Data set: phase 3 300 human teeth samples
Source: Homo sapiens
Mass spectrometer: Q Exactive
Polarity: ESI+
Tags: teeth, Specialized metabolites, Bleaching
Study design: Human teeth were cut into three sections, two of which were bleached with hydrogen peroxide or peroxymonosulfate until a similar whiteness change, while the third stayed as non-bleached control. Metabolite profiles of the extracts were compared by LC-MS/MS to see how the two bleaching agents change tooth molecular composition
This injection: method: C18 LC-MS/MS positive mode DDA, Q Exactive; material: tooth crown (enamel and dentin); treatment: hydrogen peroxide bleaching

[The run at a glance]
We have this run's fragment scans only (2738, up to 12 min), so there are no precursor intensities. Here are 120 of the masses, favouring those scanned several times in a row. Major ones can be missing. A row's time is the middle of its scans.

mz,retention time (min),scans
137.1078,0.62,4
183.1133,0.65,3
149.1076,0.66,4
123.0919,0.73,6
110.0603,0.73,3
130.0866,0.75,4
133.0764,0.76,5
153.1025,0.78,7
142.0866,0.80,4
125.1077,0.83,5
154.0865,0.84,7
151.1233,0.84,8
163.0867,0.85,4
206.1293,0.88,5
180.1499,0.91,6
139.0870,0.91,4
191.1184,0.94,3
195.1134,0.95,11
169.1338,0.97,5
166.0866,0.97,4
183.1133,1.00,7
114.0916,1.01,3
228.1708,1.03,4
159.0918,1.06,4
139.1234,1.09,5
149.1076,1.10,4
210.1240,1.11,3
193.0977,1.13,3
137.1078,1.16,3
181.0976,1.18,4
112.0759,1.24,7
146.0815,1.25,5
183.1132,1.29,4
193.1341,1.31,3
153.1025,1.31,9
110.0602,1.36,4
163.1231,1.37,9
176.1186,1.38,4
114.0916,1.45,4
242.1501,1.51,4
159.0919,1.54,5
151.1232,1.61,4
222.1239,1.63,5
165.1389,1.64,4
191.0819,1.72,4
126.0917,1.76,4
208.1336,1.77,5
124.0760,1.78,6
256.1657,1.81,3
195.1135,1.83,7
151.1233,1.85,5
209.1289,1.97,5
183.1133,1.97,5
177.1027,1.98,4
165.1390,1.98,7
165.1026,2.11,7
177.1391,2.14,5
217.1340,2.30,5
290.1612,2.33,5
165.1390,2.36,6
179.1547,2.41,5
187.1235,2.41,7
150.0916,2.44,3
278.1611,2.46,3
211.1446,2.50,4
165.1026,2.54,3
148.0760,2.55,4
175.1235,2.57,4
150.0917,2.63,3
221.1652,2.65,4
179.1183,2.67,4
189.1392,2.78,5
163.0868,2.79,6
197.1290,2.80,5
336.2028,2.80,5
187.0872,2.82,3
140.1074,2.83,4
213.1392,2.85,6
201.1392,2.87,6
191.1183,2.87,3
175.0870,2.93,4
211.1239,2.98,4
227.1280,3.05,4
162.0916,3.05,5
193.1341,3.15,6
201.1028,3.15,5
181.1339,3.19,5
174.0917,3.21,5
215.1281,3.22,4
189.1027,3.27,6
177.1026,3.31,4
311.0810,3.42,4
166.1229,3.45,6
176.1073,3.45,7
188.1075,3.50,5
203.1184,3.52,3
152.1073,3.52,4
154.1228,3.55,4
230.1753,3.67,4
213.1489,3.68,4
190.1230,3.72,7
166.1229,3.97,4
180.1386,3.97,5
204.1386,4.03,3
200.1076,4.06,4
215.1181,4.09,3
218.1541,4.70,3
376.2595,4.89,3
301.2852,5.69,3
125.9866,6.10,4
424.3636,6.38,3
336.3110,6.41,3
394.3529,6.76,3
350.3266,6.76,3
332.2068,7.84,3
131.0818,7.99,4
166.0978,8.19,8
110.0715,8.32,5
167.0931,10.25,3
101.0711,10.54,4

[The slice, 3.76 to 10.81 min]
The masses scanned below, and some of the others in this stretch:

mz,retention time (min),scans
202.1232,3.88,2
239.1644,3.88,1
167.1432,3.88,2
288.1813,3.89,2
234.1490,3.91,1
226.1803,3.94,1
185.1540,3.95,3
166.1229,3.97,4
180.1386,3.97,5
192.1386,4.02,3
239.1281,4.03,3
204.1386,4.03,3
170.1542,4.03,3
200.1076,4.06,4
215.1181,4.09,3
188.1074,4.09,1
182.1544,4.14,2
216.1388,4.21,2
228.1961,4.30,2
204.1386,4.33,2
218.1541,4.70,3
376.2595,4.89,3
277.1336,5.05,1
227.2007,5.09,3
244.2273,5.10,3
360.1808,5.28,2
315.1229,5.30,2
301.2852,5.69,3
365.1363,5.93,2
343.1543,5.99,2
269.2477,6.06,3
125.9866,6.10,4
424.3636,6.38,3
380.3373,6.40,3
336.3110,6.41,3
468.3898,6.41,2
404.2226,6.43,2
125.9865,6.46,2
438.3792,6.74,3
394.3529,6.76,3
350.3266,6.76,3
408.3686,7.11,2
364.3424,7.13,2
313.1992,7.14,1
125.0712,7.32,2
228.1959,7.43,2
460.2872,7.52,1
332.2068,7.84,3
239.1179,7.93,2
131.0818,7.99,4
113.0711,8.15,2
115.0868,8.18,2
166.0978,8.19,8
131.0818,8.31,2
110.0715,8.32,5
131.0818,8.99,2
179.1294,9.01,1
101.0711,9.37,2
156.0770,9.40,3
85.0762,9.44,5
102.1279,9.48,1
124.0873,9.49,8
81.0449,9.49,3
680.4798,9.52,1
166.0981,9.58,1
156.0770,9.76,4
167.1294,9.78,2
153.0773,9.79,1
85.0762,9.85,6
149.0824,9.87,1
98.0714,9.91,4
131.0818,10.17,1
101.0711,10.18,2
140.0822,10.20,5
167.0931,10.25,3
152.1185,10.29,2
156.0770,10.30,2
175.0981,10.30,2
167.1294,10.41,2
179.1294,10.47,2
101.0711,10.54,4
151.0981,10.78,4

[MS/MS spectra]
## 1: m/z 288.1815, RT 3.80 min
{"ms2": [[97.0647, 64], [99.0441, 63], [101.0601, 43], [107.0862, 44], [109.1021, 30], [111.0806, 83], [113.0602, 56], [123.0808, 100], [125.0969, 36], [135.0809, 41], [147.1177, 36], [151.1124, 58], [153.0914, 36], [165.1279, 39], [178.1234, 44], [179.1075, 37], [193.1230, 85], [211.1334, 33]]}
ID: Composition C14H26NO5+; not identified further. Confidence 0.97.
Peaks:
  97.0647 C6H9O+
  99.0441 C5H7O2+
  101.0601 C5H9O2+
  107.0862 C8H11+
  109.1021 C8H13+
  111.0806 C7H11O+
  113.0602 C6H9O2+
  123.0808 C8H11O+
  125.0969 C8H13O+
  135.0809 C9H11O+
  147.1177 C11H15+
  151.1124 C10H15O+
  153.0914 C9H13O2+
  165.1279 C11H17O+
  178.1234 C11H16NO+
  179.1075 C11H15O2+
  193.1230 C12H17O2+
  211.1334 C12H19O3+ (C2H7NO2 lost)

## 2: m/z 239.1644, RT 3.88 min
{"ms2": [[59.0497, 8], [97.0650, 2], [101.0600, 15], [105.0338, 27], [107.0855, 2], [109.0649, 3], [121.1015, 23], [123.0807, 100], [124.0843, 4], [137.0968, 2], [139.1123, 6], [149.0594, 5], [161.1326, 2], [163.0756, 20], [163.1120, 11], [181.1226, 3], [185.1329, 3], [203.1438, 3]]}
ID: Composition C14H23O3+; not identified further. Confidence 0.97.
Peaks:
  59.0497 C3H7O+
  101.0600 C5H9O2+
  105.0338 C7H5O+
  121.1015 C9H13+
  123.0807 C8H11O+
  139.1123 C9H15O+
  163.1120 C11H15O+ (C3H8O2 lost)

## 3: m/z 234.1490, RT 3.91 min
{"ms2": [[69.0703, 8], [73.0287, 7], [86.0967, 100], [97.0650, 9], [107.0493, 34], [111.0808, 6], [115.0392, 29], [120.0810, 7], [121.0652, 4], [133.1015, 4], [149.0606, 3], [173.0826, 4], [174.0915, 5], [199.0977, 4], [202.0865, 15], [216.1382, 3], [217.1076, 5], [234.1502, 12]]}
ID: Composition C14H20NO2+; not identified further. Confidence 1.00.
Peaks:
  69.0703 C5H9+
  73.0287 C3H5O2+
  86.0967 C5H12N+
  97.0650 C6H9O+
  107.0493 C7H7O+
  111.0808 C7H11O+
  120.0810 C8H10N+
  121.0652 C8H9O+
  174.0915 C11H12NO+ (C3H8O lost)
  234.1502 C14H20NO2+ (precursor)

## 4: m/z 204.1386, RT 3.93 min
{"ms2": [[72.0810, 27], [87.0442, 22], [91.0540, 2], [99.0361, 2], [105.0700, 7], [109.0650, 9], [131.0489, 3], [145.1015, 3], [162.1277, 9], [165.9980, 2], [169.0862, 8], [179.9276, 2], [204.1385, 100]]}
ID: Composition C13H18NO+; not identified further. Confidence 0.99.
Peaks:
  72.0810 C4H10N+
  91.0540 C7H7+
  105.0700 C8H9+ (C5H9NO lost)
  109.0650 C7H9O+ (C6H9N lost)
  131.0489 C9H7O+ (C4H11N lost)
  145.1015 C11H13+ (C2H5NO lost)
  162.1277 C11H16N+ (C2H2O lost)
  204.1385 C13H18NO+ (precursor)

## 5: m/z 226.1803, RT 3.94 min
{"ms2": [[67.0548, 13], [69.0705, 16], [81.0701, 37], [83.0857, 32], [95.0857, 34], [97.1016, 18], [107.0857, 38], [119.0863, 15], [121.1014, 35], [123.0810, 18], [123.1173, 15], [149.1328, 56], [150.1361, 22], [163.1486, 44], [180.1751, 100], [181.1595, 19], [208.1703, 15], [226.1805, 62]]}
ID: Composition C13H24NO2+; not identified further. Confidence 0.98.
Peaks:
  67.0548 C5H7+
  69.0705 C5H9+
  81.0701 C6H9+
  83.0857 C6H11+
  95.0857 C7H11+
  97.1016 C7H13+
  107.0857 C8H11+
  119.0863 C9H11+
  121.1014 C9H13+
  123.0810 C8H11O+
  123.1173 C9H15+
  149.1328 C11H17+ (C2H7NO2 lost)
  163.1486 C12H19+ (CH5NO2 lost)
  180.1751 C12H22N+ (CH2O2 lost)
  181.1595 C12H21O+ (CH3NO lost)
  208.1703 C13H22NO+ (H2O lost)
  226.1805 C13H24NO2+ (precursor)

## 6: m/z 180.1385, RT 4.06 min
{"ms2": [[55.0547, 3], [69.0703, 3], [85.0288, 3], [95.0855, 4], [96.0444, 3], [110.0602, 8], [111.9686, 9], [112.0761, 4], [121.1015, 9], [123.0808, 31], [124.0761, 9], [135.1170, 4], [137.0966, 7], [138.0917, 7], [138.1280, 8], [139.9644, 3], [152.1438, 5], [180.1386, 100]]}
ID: Composition C11H18NO+; not identified further. Confidence 1.00.
Peaks:
  55.0547 C4H7+
  69.0703 C5H9+
  95.0855 C7H11+ (C4H7NO lost)
  96.0444 C5H6NO+ (C6H12 lost)
  110.0602 C6H8NO+ (C5H10 lost)
  112.0761 C6H10NO+ (C5H8 lost)
  121.1015 C9H13+ (C2H5NO lost)
  123.0808 C8H11O+ (C3H7N lost)
  124.0761 C7H10NO+ (C4H8 lost)
  135.1170 C10H15+ (CH3NO lost)
  137.0966 C9H13O+ (C2H5N lost)
  138.0917 C8H12NO+ (C3H6 lost)
  138.1280 C9H16N+ (C2H2O lost)
  152.1438 C10H18N+ (CO lost)
  180.1386 C11H18NO+ (precursor)

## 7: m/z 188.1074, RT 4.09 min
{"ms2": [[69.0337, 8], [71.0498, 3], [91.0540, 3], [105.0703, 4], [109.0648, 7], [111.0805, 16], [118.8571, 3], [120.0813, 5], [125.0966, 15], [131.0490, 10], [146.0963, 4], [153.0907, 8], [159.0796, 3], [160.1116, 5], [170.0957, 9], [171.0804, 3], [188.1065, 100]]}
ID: Ion formula probably C12H14NO+. Confidence 0.84.
Peaks:
  69.0337 C4H5O+
  71.0498 C4H7O+
  91.0540 C7H7+ (C5H7NO lost)
  105.0703 C8H9+ (C4H5NO lost)
  109.0648 C7H9O+ (C5H5N lost)
  111.0805 C7H11O+ (C5H3N lost)
  120.0813 C8H10N+ (C4H4O lost)
  131.0490 C9H7O+ (C3H7N lost)
  146.0963 C10H12N+ (C2H2O lost)
  160.1116 C11H14N+ (CO lost)
  171.0804 C12H11O+ (NH3 lost)
  188.1065 C12H14NO+ (precursor)

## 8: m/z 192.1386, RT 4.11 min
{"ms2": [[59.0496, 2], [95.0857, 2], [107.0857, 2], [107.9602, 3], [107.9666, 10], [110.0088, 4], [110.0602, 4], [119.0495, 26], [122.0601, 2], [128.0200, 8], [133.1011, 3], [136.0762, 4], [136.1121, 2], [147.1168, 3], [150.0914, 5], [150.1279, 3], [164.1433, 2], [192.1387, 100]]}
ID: Composition C12H18NO+; not identified further. Confidence 0.93.
Peaks:
  59.0496 C3H7O+
  95.0857 C7H11+ (C5H7NO lost)
  107.0857 C8H11+ (C4H7NO lost)
  110.0602 C6H8NO+ (C6H10 lost)
  119.0495 C8H7O+ (C4H11N lost)
  122.0601 C7H8NO+ (C5H10 lost)
  133.1011 C10H13+ (C2H5NO lost)
  136.0762 C8H10NO+ (C4H8 lost)
  136.1121 C9H14N+ (C3H4O lost)
  147.1168 C11H15+ (CH3NO lost)
  150.0914 C9H12NO+ (C3H6 lost)
  150.1279 C10H16N+ (C2H2O lost)
  164.1433 C11H18N+ (CO lost)
  192.1387 C12H18NO+ (precursor)
Structure candidates for C12H17NO [M+H]+, most likely first:
  CC12CCC(C3=C1NC(=O)C3)C2(C)C 0.10
  CCC1=CC2C(C1)CC21CNC(=O)C1 0.03
  not listed 0.87

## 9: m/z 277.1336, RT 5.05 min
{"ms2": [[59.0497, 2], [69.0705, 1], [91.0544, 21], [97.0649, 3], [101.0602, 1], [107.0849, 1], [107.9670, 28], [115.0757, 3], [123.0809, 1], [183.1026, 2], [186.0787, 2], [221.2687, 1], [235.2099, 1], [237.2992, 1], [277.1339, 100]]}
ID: Fragments with one fitting formula: 115.0757 C6H11O2+, 97.0649 C6H9O+, 91.0544 C7H7+, 59.0497 C3H7O+. Possible markers: 91.0544 (benzyl or tropylium).

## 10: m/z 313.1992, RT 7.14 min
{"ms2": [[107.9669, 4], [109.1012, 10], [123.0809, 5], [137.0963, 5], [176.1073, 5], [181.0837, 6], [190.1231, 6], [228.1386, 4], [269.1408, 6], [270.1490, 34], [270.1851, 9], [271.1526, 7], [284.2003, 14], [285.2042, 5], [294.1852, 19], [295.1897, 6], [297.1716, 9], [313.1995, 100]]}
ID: C20H26NO2+; most likely C20H25NO2 as [M+H]+. No structure assigned. What was isolated is the M+1 isotope of that ion. Confidence 0.76.

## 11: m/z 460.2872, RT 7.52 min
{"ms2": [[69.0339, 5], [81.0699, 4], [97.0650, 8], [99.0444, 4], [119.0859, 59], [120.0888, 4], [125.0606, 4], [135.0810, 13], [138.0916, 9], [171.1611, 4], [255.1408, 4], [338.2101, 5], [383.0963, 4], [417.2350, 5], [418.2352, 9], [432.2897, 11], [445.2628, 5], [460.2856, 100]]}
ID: Fragments with one fitting formula: 171.1611 C8H19N4+, 138.0916 C8H12NO+, 135.0810 C9H11O+, 119.0859 C9H11+, 99.0444 C5H7O2+, 97.0650 C6H9O+, 81.0699 C6H9+, 69.0339 C4H5O+.

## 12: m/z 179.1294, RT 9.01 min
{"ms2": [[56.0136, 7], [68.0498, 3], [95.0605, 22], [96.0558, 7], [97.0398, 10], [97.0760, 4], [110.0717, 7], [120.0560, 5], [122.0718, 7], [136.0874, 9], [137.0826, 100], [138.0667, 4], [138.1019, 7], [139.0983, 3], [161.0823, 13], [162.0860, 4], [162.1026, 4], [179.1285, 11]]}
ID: C9H15N4+; most likely C9H14N4 as [M+H]+. No structure assigned. Confidence 0.70.
Peaks:
  95.0605 C5H7N2+ (C4H8N2 lost)
  96.0558 C4H6N3+ (C5H9N lost)
  110.0717 C5H8N3+ (C4H7N lost)
  120.0560 C6H6N3+ (C3H9N lost)
  122.0718 C6H8N3+ (C3H7N lost)
  136.0874 C7H10N3+ (C2H5N lost)
  137.0826 C6H9N4+ (C3H6 lost)
  138.1019 C7H12N3+ (C2H3N lost)
  179.1285 C9H15N4+ (precursor)

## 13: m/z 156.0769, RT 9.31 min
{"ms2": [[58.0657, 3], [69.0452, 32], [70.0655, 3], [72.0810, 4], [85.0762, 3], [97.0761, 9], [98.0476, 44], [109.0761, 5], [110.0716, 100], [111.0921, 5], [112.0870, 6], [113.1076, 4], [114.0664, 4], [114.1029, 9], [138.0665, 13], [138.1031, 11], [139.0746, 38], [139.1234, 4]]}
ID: Likely histidine, NC(Cc1c[nH]cn1)C(=O)O (C6H9N3O2, [M+H]+). Confidence 0.78.
Peaks:
  69.0452 C3H5N2+ (C3H5NO2 lost)
  72.0810 C4H10N+ (C2N2O2 lost)
  97.0761 C5H9N2+ (CHNO2 lost)
  110.0716 C5H8N3+ histidine immonium
  112.0870 C5H10N3+ (CO2 lost)
  138.0665 C6H8N3O+ (H2O lost)
  139.0746 C6H9N3O+•
Structure candidates for C6H9N3O2 [M+H]+, most likely first:
  histidine, NC(Cc1c[nH]cn1)C(=O)O 0.78
  not listed 0.22

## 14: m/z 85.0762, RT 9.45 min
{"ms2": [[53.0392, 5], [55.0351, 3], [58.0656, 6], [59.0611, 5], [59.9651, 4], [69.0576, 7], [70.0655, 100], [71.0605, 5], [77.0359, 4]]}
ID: C4H9N2+; most likely C4H8N2 as [M+H]+. No structure assigned.

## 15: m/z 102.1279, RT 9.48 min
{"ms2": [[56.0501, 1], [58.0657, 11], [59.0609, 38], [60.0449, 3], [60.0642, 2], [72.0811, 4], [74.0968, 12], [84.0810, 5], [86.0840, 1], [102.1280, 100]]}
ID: Composition C6H16N+; not identified further.

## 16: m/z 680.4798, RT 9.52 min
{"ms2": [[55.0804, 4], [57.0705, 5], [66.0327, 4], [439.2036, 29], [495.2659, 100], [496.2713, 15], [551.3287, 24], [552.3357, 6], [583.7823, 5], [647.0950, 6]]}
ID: [M+NH4]+ of C42H63O4P; a weak lead is Tris(2,4-di-tert-butylphenyl)phosphate, CC(C)(C)c1ccc(OP(=O)(Oc2ccc(C(C)(C)C)cc2C(C)(C)C)Oc2ccc(C(C)(C)C)cc2C(C)(C)C)c(C(C)(C)C)c1 or something close to it. Confidence 0.61.
Peaks:
  57.0705 C4H9+
  439.2036 C26H32O4P+
  495.2659 C30H40O4P+
  551.3287 C34H48O4P+
Structure candidates for C42H63O4P [M+NH4]+, most likely first:
  Tris(2,4-di-tert-butylphenyl)phosphate, CC(C)(C)c1ccc(OP(=O)(Oc2ccc(C(C)(C)C)cc2C(C)(C)C)Oc2ccc(C(C)(C)C)cc2C(C)(C)C)c(C(C)(C)C)c1 0.47
  tris(3,5-ditert-butylphenyl) phosphate, CC(C)(C)c1cc(OP(=O)(Oc2cc(C(C)(C)C)cc(C(C)(C)C)c2)Oc2cc(C(C)(C)C)cc(C(C)(C)C)c2)cc(C(C)(C)C)c1 0.03
  not listed 0.50

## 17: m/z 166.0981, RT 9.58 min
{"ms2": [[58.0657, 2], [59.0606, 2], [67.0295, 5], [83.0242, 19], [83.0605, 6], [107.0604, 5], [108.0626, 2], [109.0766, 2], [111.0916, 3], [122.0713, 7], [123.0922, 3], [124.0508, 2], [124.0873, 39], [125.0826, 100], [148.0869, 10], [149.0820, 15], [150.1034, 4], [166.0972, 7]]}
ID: Ion formula probably C8H12N3O+. A better scan would help confirm this.

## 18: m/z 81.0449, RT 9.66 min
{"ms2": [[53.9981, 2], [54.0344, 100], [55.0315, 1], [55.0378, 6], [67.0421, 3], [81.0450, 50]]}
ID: C4H5N2+; most likely C4H4N2 as [M+H]+. No structure assigned. Confidence 0.88.
Peaks:
  54.0344 C3H4N+ (HCN lost)
  81.0450 C4H5N2+ (precursor)
Structure candidates for C4H4N2 [M+H]+, most likely first:
  Pyrimidine, c1cncnc1 0.11
  Pyrazine, c1cnccn1 0.11
  Pyridazine, c1ccnnc1 0.11
  not listed 0.67

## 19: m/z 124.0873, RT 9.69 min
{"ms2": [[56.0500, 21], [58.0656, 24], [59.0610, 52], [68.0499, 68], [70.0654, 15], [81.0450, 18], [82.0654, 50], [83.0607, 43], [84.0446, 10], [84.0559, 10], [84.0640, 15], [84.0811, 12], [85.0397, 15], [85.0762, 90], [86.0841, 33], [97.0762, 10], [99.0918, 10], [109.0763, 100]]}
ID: Composition C6H10N3+; not identified further. Confidence 0.92.
Peaks:
  56.0500 C3H6N+ (C3H4N2 lost)
  58.0656 C3H8N+ (C3H2N2 lost)
  59.0610 C2H7N2+ (C4H3N lost)
  68.0499 C4H6N+ (C2H4N2 lost)
  70.0654 C4H8N+ (C2H2N2 lost)
  81.0450 C4H5N2+ (C2H5N lost)
  82.0654 C5H8N+ (CH2N2 lost)
  83.0607 C4H7N2+ (C2H3N lost)
  84.0559 C3H6N3+ (C3H4 lost)
  84.0811 C5H10N+ (CN2 lost)
  85.0762 C4H9N2+ (C2HN lost)
  97.0762 C5H9N2+ (HCN lost)

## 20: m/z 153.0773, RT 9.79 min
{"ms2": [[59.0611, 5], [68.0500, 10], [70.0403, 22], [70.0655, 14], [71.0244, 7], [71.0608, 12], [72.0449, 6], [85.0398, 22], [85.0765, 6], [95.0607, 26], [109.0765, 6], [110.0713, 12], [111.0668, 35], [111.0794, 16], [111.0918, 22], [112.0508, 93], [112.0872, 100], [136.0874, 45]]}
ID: Ion formula probably C6H9N4O+. Confidence 0.85.
Peaks:
  59.0611 C2H7N2+ (C4H2N2O lost)
  68.0500 C4H6N+ (C2H3N3O lost)
  70.0655 C4H8N+ (C2HN3O lost)
  71.0244 C2H3N2O+ (C4H6N2 lost)
  71.0608 C3H7N2+ (C3H2N2O lost)
  72.0449 C3H6NO+ (C3H3N3 lost)
  85.0398 C3H5N2O+ (C3H4N2 lost)
  85.0765 C4H9N2+ (C2N2O lost)
  95.0607 C5H7N2+ (CH2N2O lost)
  110.0713 C5H8N3+ (HNCO lost)
  111.0668 C4H7N4+ (C2H2O lost)
  112.0508 C4H6N3O+ (C2H3N lost)

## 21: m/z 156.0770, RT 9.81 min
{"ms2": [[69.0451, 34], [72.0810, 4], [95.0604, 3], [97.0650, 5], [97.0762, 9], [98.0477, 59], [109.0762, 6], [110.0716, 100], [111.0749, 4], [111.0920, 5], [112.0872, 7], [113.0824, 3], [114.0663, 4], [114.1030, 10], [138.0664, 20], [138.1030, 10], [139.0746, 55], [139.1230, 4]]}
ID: Likely histidine, NC(Cc1c[nH]cn1)C(=O)O (C6H9N3O2, [M+H]+). Confidence 0.78.
Peaks:
  69.0451 C3H5N2+ (C3H5NO2 lost)
  72.0810 C4H10N+ (C2N2O2 lost)
  97.0762 C5H9N2+ (CHNO2 lost)
  110.0716 C5H8N3+ histidine immonium
  112.0872 C5H10N3+ (CO2 lost)
  138.0664 C6H8N3O+ (H2O lost)
  139.0746 C6H9N3O+•
Structure candidates for C6H9N3O2 [M+H]+, most likely first:
  histidine, NC(Cc1c[nH]cn1)C(=O)O 0.78
  not listed 0.22

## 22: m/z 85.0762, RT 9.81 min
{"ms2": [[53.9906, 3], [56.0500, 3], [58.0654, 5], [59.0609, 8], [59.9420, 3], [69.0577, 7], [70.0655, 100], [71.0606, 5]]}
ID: Composition C4H9N2+; not identified further.

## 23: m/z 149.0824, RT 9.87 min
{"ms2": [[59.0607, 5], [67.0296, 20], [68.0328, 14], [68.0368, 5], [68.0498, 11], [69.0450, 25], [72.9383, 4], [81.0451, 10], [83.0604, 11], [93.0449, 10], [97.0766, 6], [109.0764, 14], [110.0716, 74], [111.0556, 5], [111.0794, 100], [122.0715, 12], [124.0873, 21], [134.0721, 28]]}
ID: Ion formula probably C7H9N4+. Confidence 0.90.
Peaks:
  67.0296 C3H3N2+ (C4H6N2 lost)
  68.0498 C4H6N+ (C3H3N3 lost)
  69.0450 C3H5N2+ (C4H4N2 lost)
  81.0451 C4H5N2+ (C3H4N2 lost)
  83.0604 C4H7N2+ (C3H2N2 lost)
  93.0449 C5H5N2+ (C2H4N2 lost)
  109.0764 C6H9N2+ (CN2 lost)
  110.0716 C5H8N3+ (C2HN lost)
  122.0715 C6H8N3+ (HCN lost)

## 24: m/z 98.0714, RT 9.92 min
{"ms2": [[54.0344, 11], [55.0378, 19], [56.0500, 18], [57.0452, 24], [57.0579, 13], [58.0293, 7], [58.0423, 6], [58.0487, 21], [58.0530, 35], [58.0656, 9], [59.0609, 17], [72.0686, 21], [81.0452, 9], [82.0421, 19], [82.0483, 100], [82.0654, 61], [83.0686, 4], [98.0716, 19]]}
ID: Composition C4H8N3+; not identified further. Some main peaks are unassigned, so the spectrum may be mixed.

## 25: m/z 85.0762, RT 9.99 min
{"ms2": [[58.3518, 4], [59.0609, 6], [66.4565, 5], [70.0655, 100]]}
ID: Composition C4H9N2+; not identified further.

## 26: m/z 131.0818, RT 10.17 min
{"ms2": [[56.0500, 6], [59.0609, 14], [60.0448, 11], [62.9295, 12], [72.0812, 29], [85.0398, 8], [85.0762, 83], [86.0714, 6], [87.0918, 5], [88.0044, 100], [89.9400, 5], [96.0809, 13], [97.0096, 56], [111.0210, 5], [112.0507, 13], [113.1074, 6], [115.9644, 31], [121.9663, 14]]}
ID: Ion formula probably C5H11N2O2+. Some main peaks are unassigned, so the spectrum may be mixed.

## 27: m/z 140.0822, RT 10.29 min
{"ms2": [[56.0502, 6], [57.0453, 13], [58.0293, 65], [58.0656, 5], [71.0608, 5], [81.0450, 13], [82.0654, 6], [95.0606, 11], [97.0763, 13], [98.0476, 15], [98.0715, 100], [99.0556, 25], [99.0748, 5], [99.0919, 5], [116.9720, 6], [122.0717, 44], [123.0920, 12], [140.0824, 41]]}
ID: C6H10N3O+; most likely C6H9N3O as [M+H]+. No structure assigned. Confidence 0.84.
Peaks:
  56.0502 C3H6N+ (C3H4N2O lost)
  57.0453 C2H5N2+ (C4H5NO lost)
  58.0293 C2H4NO+ (C4H6N2 lost)
  58.0656 C3H8N+ (C3H2N2O lost)
  71.0608 C3H7N2+ (C3H3NO lost)
  81.0450 C4H5N2+ (C2H5NO lost)
  82.0654 C5H8N+ (CH2N2O lost)
  95.0606 C5H7N2+ (CH3NO lost)
  97.0763 C5H9N2+ (HNCO lost)
  98.0715 C4H8N3+ (C2H2O lost)
  99.0556 C4H7N2O+ (C2H3N lost)
  122.0717 C6H8N3+ (H2O lost)
  140.0824 C6H10N3O+ (precursor)

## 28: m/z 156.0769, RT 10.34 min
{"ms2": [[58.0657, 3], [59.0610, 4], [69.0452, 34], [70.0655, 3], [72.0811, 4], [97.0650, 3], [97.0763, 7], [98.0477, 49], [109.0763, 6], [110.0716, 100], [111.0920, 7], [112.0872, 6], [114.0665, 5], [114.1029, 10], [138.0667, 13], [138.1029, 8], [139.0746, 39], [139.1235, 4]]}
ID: Likely histidine, NC(Cc1c[nH]cn1)C(=O)O (C6H9N3O2, [M+H]+). Confidence 0.78.
Peaks:
  59.0610 C2H7N2+ (C4H3NO2 lost)
  69.0452 C3H5N2+ (C3H5NO2 lost)
  72.0811 C4H10N+ (C2N2O2 lost)
  97.0763 C5H9N2+ (CHNO2 lost)
  110.0716 C5H8N3+ histidine immonium
  112.0872 C5H10N3+ (CO2 lost)
  114.0665 C4H8N3O+ (C2H2O lost)
  138.0667 C6H8N3O+ (H2O lost)
  139.0746 C6H9N3O+•
Structure candidates for C6H9N3O2 [M+H]+, most likely first:
  histidine, NC(Cc1c[nH]cn1)C(=O)O 0.78
  not listed 0.22

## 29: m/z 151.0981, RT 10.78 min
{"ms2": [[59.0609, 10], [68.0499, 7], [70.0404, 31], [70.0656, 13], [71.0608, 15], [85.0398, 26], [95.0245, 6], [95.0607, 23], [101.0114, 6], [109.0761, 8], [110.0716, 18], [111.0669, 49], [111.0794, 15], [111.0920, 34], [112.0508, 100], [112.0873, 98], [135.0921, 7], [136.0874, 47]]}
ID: Composition C7H11N4+; not identified further. Confidence 0.98.
Peaks:
  59.0609 C2H7N2+ (C5H4N2 lost)
  68.0499 C4H6N+ (C3H5N3 lost)
  70.0656 C4H8N+ (C3H3N3 lost)
  71.0608 C3H7N2+ (C4H4N2 lost)
  95.0607 C5H7N2+ (C2H4N2 lost)
  109.0761 C6H9N2+ (CH2N2 lost)
  110.0716 C5H8N3+ (C2H3N lost)
  111.0669 C4H7N4+ (C3H4 lost)
  111.0920 C6H11N2+ (CN2 lost)
  112.0873 C5H10N3+ (C2HN lost)

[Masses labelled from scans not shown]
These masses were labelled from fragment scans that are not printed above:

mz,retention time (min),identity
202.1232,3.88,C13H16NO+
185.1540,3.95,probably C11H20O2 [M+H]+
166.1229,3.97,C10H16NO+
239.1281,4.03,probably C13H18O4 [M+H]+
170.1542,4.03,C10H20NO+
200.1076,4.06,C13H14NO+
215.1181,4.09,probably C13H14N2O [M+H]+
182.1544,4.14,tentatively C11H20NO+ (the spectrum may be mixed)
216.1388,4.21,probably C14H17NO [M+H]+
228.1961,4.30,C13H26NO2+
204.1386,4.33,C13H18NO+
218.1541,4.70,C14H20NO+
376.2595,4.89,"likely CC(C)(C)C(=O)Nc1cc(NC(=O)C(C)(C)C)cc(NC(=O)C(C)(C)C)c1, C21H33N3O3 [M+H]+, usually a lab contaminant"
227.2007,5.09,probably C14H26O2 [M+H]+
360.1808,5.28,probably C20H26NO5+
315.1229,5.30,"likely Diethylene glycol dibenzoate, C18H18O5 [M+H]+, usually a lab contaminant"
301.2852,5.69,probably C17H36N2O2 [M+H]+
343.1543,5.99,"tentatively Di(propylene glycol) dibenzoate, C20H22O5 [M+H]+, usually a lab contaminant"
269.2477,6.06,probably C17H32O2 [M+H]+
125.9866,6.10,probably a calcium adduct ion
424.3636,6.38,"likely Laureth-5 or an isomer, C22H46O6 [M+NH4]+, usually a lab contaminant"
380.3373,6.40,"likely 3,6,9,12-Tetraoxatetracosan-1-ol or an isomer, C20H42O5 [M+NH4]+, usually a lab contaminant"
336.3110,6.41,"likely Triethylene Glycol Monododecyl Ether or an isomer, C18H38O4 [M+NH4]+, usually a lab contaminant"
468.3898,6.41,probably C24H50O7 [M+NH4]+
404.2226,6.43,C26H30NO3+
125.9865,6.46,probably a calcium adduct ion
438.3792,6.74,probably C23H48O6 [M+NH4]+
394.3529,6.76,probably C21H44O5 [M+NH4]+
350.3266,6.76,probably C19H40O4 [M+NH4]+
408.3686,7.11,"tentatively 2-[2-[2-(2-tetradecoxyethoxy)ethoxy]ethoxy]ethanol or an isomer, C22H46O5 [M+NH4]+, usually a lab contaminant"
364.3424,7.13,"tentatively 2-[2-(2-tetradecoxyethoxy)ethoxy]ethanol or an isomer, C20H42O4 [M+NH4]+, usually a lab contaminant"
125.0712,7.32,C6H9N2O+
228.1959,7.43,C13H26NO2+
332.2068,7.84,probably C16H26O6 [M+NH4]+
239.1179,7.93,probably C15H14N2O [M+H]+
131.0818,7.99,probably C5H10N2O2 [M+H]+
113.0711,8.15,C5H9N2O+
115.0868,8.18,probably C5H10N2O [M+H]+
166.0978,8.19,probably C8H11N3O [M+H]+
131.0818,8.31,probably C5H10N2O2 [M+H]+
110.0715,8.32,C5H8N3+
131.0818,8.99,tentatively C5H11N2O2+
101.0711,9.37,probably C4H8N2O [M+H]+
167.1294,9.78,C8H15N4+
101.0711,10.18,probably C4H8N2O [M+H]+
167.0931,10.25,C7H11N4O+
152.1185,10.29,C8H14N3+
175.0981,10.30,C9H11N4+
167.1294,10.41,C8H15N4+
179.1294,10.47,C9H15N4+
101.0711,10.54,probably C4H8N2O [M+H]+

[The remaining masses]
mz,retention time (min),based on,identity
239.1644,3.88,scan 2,C14H23O3+
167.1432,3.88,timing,probably [M+H-H2O]+ of the molecule that gives 185.1540 (C11H20O2)
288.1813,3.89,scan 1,C14H26NO5+
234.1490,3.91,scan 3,C14H20NO2+
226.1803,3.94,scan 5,C13H24NO2+
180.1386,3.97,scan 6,C11H18NO+
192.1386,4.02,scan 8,C12H18NO+
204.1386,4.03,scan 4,C13H18NO+
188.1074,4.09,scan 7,tentatively C12H14NO+
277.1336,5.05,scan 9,unlabelled
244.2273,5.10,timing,probably [M+NH4]+ of the molecule that gives 227.2007 (C14H26O2)
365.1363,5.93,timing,"probably [M+Na]+ of the molecule that gives 343.1543 (tentatively Di(propylene glycol) dibenzoate), usually a lab contaminant"
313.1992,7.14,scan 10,perhaps an isotope peak of C20H26NO2+
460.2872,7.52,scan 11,unlabelled
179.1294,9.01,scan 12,probably C9H14N4 [M+H]+
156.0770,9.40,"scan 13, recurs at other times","likely histidine, C6H9N3O2 [M+H]+ (perhaps background, or a peak's tail)"
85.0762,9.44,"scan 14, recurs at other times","probably C4H8N2 [M+H]+ (perhaps background, or a peak's tail)"
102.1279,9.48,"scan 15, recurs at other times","probably C6H16N+ (perhaps background, or a peak's tail)"
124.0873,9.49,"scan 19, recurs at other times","C6H10N3+ (perhaps background, or a peak's tail)"
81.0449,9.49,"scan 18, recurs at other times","probably C4H4N2 [M+H]+ (perhaps background, or a peak's tail)"
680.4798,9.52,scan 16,"tentatively Tris(2,4-di-tert-butylphenyl)phosphate or an isomer, C42H63O4P [M+NH4]+, usually a lab contaminant"
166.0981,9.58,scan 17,tentatively C8H12N3O+
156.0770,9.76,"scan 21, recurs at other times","likely histidine, C6H9N3O2 [M+H]+ (perhaps background, or a peak's tail)"
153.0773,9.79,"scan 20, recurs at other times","tentatively C6H9N4O+ (perhaps background, or a peak's tail)"
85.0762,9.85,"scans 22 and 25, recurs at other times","probably C4H9N2+ (perhaps background, or a peak's tail)"
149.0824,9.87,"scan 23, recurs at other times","tentatively C7H9N4+ (perhaps background, or a peak's tail)"
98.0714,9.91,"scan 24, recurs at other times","probably C4H8N3+ (the spectrum may be mixed) (perhaps background, or a peak's tail)"
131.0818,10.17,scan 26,tentatively C5H11N2O2+ (the spectrum may be mixed)
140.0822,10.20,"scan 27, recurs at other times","probably C6H9N3O [M+H]+ (perhaps background, or a peak's tail)"
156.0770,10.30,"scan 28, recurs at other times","likely histidine, C6H9N3O2 [M+H]+ (perhaps background, or a peak's tail)"
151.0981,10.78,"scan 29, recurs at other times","C7H11N4+ (perhaps background, or a peak's tail)"

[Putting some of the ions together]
- At 3.95 min, 2 masses probably come from one molecule, C11H20O2: 185.1540 [M+H]+ and 167.1432 [M+H-H2O]+.
- At 5.09 min, 2 masses probably come from one molecule, C14H26O2: 227.2007 [M+H]+ and 244.2273 [M+NH4]+.
- At 5.99 min, 2 masses probably come from one molecule, tentatively Di(propylene glycol) dibenzoate (C20H22O5), usually a lab contaminant: 343.1543 [M+H]+ and 365.1363 [M+Na]+.